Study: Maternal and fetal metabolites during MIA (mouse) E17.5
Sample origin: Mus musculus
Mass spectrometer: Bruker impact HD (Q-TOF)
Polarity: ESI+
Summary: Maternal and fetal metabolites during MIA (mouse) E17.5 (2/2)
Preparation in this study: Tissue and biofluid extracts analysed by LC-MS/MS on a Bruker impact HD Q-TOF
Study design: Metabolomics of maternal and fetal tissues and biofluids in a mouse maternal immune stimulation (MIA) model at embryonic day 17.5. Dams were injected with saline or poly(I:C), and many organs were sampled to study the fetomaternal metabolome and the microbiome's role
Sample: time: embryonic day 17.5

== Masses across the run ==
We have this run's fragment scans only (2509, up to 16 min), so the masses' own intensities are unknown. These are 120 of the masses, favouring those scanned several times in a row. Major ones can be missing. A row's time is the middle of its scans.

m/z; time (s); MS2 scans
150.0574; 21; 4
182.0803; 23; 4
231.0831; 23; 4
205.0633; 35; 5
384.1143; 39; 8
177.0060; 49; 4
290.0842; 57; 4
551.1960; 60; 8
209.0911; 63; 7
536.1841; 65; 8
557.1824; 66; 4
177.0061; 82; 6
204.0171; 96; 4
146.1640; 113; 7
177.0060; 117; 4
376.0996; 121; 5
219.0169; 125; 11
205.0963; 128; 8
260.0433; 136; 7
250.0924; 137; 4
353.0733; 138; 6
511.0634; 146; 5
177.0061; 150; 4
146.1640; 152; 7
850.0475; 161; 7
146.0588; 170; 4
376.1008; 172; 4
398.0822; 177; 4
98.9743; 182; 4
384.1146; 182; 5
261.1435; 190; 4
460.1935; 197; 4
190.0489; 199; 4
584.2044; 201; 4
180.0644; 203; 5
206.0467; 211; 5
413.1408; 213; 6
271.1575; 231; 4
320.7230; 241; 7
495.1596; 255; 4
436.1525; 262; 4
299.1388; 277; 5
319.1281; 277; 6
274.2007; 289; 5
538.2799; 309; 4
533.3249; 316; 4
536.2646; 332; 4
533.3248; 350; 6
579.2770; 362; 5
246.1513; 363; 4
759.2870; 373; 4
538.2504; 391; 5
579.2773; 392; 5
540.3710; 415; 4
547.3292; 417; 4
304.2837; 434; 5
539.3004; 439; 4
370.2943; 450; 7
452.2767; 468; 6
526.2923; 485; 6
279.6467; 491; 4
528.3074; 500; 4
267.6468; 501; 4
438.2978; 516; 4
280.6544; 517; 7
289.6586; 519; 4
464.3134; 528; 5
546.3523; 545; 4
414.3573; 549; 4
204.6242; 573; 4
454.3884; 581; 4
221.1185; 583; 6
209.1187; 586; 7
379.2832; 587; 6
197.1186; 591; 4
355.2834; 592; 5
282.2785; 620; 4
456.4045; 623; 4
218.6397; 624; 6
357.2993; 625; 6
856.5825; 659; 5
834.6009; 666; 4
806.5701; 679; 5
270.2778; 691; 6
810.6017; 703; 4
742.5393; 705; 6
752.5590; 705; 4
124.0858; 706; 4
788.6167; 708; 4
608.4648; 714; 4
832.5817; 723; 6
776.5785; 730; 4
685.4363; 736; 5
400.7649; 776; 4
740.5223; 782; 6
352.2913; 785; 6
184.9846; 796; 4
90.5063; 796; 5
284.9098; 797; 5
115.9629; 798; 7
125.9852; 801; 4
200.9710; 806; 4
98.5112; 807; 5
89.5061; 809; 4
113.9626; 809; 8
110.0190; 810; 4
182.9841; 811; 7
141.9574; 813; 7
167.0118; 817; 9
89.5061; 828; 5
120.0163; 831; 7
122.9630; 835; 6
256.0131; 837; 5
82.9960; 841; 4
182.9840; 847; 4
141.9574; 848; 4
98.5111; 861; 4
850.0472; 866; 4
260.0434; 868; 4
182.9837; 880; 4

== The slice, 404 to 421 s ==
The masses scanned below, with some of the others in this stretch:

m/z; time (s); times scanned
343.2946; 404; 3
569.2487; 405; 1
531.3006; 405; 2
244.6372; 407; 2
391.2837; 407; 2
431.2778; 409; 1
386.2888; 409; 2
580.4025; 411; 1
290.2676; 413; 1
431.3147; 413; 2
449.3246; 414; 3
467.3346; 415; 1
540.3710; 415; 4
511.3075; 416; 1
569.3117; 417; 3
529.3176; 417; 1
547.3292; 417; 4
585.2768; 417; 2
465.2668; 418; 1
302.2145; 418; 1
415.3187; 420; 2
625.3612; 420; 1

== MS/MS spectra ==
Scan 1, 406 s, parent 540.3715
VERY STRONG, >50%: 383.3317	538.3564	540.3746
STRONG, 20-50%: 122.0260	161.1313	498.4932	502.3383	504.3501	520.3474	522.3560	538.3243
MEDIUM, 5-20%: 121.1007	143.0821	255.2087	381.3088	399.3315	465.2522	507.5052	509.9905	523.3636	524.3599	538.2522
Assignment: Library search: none. Formula: undetermined. Mass differences fit 2 H2O to 504.3501. Fragments with one fitting formula: 161.1313 C12H17+, 121.1007 C9H13+.

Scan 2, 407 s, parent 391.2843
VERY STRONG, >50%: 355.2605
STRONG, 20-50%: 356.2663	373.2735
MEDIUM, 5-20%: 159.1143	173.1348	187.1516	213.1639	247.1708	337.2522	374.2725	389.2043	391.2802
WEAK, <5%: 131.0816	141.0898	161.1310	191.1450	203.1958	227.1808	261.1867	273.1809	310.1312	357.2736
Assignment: The ion is C24H39O4+. A better scan would help confirm this. Confidence 0.97.
Assigned peaks: 161.1310: C12H17+; 337.2522: C24H33O+; 355.2605: C24H35O2+; 373.2735: C24H37O3+; 391.2802: C24H39O4+ precursor

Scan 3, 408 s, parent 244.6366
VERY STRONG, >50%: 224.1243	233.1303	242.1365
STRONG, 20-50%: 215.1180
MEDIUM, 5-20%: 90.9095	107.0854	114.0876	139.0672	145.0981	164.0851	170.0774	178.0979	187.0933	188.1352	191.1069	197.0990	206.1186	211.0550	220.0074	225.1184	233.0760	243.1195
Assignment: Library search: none. Formula: undetermined.

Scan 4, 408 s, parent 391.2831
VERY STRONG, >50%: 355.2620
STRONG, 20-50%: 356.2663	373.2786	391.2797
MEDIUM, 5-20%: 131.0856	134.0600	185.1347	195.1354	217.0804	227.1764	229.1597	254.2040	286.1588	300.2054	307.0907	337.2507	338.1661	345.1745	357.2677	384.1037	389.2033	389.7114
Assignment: The ion is C24H39O4+. Confidence 0.99.
Assigned peaks: 131.0856: C10H11+; 337.2507: C24H33O+; 355.2620: C24H35O2+; 391.2797: C24H39O4+ precursor

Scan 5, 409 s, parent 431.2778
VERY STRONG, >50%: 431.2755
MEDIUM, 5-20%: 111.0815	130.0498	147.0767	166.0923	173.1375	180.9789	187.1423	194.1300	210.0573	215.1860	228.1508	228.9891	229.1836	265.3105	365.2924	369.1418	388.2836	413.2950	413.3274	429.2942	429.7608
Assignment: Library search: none. Formula: undetermined. Fragments with one fitting formula: 130.0498 C5H8NO3+.

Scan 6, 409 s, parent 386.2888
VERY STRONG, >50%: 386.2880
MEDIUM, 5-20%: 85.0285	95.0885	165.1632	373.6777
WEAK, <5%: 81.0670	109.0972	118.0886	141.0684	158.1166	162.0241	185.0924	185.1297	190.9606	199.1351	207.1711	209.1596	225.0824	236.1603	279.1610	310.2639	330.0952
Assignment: Best ion formula, uncertain: C21H40NO5+.

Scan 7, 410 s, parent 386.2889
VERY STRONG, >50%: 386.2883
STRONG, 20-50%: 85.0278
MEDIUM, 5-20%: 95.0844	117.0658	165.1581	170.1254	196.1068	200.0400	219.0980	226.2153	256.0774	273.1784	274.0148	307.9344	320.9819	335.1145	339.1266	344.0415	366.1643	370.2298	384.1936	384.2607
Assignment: Best ion formula, uncertain: C21H40NO5+.

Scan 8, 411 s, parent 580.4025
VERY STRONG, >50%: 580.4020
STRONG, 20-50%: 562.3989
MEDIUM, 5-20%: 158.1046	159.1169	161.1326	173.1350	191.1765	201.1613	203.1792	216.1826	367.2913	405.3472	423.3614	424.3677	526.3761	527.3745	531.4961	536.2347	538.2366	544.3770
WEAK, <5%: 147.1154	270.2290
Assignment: Best ion formula, uncertain: C33H58NO5S+.

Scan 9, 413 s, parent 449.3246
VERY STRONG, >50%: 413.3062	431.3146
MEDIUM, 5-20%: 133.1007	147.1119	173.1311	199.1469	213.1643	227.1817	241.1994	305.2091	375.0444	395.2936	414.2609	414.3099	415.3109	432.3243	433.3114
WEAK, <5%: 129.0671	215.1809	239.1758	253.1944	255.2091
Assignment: Ion C27H45O5+, likely [M+H]+ of C27H44O5; structure open.

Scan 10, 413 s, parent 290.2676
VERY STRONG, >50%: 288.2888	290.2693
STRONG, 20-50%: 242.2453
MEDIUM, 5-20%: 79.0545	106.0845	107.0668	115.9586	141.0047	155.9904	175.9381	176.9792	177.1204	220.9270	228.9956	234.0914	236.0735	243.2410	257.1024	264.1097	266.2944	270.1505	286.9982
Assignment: Best ion formula, uncertain: C16H36NO3+. A better scan would help confirm this. Some main peaks are unassigned, so the spectrum may be mixed.

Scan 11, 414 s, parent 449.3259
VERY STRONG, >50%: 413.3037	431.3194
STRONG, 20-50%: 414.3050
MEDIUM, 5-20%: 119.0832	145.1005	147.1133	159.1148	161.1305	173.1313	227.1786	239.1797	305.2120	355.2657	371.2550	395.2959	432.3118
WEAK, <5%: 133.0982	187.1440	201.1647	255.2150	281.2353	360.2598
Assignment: Ion C27H45O5+, likely [M+H]+ of C27H44O5; structure open.

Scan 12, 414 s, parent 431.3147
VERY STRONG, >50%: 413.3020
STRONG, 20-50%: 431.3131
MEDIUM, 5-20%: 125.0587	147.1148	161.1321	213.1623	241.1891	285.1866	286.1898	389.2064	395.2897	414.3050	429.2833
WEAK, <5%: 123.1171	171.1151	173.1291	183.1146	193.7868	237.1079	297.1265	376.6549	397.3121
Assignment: Appears at about the same time as scan 9, and the two masses fit one molecule, C27H44O5, as [M+H]+ there and [M+H-H2O]+ here. So this ion is probably C27H43O4+.
Assigned peaks: 123.1171: C9H15+; 125.0587: C7H9O2+; 161.1321: C12H17+; 213.1623: C16H21+; 413.3020: C27H41O3+; 431.3131: C27H43O4+ precursor

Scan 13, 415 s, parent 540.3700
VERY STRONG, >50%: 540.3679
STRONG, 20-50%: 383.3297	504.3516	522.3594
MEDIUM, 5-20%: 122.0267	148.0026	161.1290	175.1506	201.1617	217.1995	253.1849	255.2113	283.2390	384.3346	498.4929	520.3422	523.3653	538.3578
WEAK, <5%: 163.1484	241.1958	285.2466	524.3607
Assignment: Best ion formula, uncertain: C30H54NO5S+. A better scan would help confirm this. Confidence 0.72.
Assigned peaks: 122.0267: C3H8NO2S+; 175.1506: C10H23S+; 201.1617: C15H21+; 383.3297: C27H43O+; 522.3594: C30H52NO4S+; 540.3679: C30H54NO5S+ precursor

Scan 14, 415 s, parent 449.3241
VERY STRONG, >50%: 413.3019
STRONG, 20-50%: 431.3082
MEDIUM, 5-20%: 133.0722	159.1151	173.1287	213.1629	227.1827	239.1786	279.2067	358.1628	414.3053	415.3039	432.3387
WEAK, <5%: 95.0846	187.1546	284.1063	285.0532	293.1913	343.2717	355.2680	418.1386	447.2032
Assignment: Ion C27H45O5+, likely [M+H]+ of C27H44O5; structure open. Confidence 0.75.
Assigned peaks: 95.0846: C7H11+; 159.1151: C12H15+; 213.1629: C16H21+; 239.1786: C18H23+; 413.3019: C27H41O3+

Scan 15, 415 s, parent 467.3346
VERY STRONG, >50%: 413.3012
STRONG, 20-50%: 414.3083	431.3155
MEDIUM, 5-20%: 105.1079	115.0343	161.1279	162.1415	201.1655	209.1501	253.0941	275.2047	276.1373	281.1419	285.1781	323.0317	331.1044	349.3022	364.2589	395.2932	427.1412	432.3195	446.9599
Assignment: Ion C27H47O6+, likely [M+H]+ of C27H46O6; structure open. Confidence 0.76. Class: Steroids and steroid derivatives.
Assigned peaks: 395.2932: C27H39O2+; 413.3012: C27H41O3+; 431.3155: C27H43O4+

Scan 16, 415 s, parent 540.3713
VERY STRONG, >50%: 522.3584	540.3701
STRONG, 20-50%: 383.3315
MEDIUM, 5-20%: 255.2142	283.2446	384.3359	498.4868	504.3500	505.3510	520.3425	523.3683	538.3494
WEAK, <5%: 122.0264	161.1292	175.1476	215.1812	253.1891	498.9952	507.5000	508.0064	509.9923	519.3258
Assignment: Best ion formula, uncertain: C30H54NO5S+. Confidence 0.60.
Assigned peaks: 122.0264: C3H8NO2S+; 175.1476: C13H19+; 215.1812: C13H27S+; 283.2446: C18H35S+; 383.3315: C24H47OS+; 504.3500: C30H50NO3S+; 522.3584: C30H52NO4S+; 523.3683: C30H53NO4S+•; 540.3701: C30H54NO5S+ precursor

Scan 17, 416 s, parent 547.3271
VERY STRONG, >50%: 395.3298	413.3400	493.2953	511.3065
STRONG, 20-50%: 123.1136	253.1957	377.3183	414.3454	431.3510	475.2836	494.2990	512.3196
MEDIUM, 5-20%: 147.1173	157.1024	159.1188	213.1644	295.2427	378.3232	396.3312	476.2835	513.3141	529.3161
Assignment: Best ion formula, uncertain: C28H51O8S+. A better scan would help confirm this.

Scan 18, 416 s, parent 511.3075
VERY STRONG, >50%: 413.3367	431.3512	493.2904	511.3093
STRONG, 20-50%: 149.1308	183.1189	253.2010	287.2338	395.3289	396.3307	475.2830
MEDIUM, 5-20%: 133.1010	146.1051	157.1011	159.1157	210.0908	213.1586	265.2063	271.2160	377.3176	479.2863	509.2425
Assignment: Best ion formula, uncertain: C28H47O6S+. Possibly formed in the source. Some main peaks are unassigned, so the spectrum may be mixed.

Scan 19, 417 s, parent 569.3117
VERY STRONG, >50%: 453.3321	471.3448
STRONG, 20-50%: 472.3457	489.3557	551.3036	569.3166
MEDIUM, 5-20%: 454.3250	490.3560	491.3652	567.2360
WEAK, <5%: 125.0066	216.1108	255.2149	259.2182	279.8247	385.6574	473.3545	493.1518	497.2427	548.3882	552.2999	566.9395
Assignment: The ion is C28H50NaO8S+. A better scan would help confirm this.

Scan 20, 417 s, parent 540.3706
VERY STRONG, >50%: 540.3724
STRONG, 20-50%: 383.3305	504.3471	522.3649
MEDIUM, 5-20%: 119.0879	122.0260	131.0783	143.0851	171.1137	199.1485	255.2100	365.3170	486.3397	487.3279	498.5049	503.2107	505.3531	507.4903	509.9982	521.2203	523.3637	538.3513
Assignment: Best ion formula, uncertain: C30H54NO5S+.

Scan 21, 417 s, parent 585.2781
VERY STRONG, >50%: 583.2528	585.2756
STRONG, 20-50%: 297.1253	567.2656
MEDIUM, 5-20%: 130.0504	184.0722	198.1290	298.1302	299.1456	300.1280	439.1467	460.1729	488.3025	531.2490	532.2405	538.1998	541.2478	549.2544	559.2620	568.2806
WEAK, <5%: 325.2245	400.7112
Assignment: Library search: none. Formula: undetermined. Mass differences fit H2O to 567.2656, 2 H2O to 549.2544.

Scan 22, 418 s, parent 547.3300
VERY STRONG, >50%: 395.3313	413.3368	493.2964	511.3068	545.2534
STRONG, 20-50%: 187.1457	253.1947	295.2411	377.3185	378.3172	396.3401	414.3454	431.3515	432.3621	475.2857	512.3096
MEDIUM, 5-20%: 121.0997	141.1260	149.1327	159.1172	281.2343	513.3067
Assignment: The ion is C28H51O8S+.

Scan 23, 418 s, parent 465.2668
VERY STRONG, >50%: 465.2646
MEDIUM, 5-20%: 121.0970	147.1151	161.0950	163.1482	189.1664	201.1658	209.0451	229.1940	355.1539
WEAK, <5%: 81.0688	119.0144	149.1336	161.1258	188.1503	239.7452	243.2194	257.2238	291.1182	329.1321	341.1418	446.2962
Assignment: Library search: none. Formula: undetermined. Fragments with one fitting formula: 81.0688 C6H9+.

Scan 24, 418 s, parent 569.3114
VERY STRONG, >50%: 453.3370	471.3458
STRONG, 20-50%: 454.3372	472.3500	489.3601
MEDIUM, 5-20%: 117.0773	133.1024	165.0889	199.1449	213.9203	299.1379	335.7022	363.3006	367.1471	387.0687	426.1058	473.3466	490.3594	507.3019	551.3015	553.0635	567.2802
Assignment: Ion C28H50NaO8S+, likely [M+Na]+ of C28H50O8S; structure open.

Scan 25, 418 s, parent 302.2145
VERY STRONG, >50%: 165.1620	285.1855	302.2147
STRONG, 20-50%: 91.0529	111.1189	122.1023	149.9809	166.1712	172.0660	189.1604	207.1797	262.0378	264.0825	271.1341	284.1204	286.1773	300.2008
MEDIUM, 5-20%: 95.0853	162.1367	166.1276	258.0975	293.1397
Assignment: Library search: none. Formula: undetermined. Fragments with one fitting formula: 95.0853 C7H11+, 91.0529 C7H7+.

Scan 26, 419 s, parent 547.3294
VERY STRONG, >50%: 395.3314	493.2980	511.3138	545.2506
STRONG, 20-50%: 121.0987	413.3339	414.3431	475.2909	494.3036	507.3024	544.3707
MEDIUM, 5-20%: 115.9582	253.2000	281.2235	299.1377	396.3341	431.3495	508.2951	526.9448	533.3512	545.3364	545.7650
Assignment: Comes out with scan 24, and the two masses fit one molecule, C28H50O8S, as [M+Na]+ there and [M+H]+ here. That would make the ion C28H51O8S+.

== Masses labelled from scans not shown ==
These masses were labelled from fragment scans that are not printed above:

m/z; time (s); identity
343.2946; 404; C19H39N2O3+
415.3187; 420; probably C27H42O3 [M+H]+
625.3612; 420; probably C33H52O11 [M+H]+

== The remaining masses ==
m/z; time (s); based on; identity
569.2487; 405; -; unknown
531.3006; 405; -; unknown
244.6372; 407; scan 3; unknown
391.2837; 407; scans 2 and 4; probably C24H39O4+
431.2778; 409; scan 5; unknown
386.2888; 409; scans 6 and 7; tentatively C21H40NO5+
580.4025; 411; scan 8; tentatively C33H58NO5S+
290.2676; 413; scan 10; tentatively C16H36NO3+ (the spectrum may be mixed)
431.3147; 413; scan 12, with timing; probably [M+H-2H2O]+ of the molecule that gives 467.3346 (C27H46O6)
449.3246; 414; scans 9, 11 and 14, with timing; probably [M+H-H2O]+ of the molecule that gives 467.3346 (C27H46O6)
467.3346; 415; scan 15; probably C27H46O6 [M+H]+
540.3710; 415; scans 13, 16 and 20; tentatively C30H54NO5S+
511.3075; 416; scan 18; tentatively C28H47O6S+ (the spectrum may be mixed)
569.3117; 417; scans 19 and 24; probably C28H50O8S [M+Na]+
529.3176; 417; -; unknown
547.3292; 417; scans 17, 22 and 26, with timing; probably [M+H]+ of the molecule that gives 569.3117 (C28H50O8S)
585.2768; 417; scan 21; unknown
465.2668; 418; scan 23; unknown
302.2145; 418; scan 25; unknown

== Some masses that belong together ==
- At 415 s, 3 masses probably come from one molecule, C27H46O6: 467.3346 [M+H]+, 449.3246 [M+H-H2O]+ and 431.3147 [M+H-2H2O]+.
- At 417 s, 2 masses probably come from one molecule, C28H50O8S: 569.3117 [M+Na]+ and 547.3292 [M+H]+.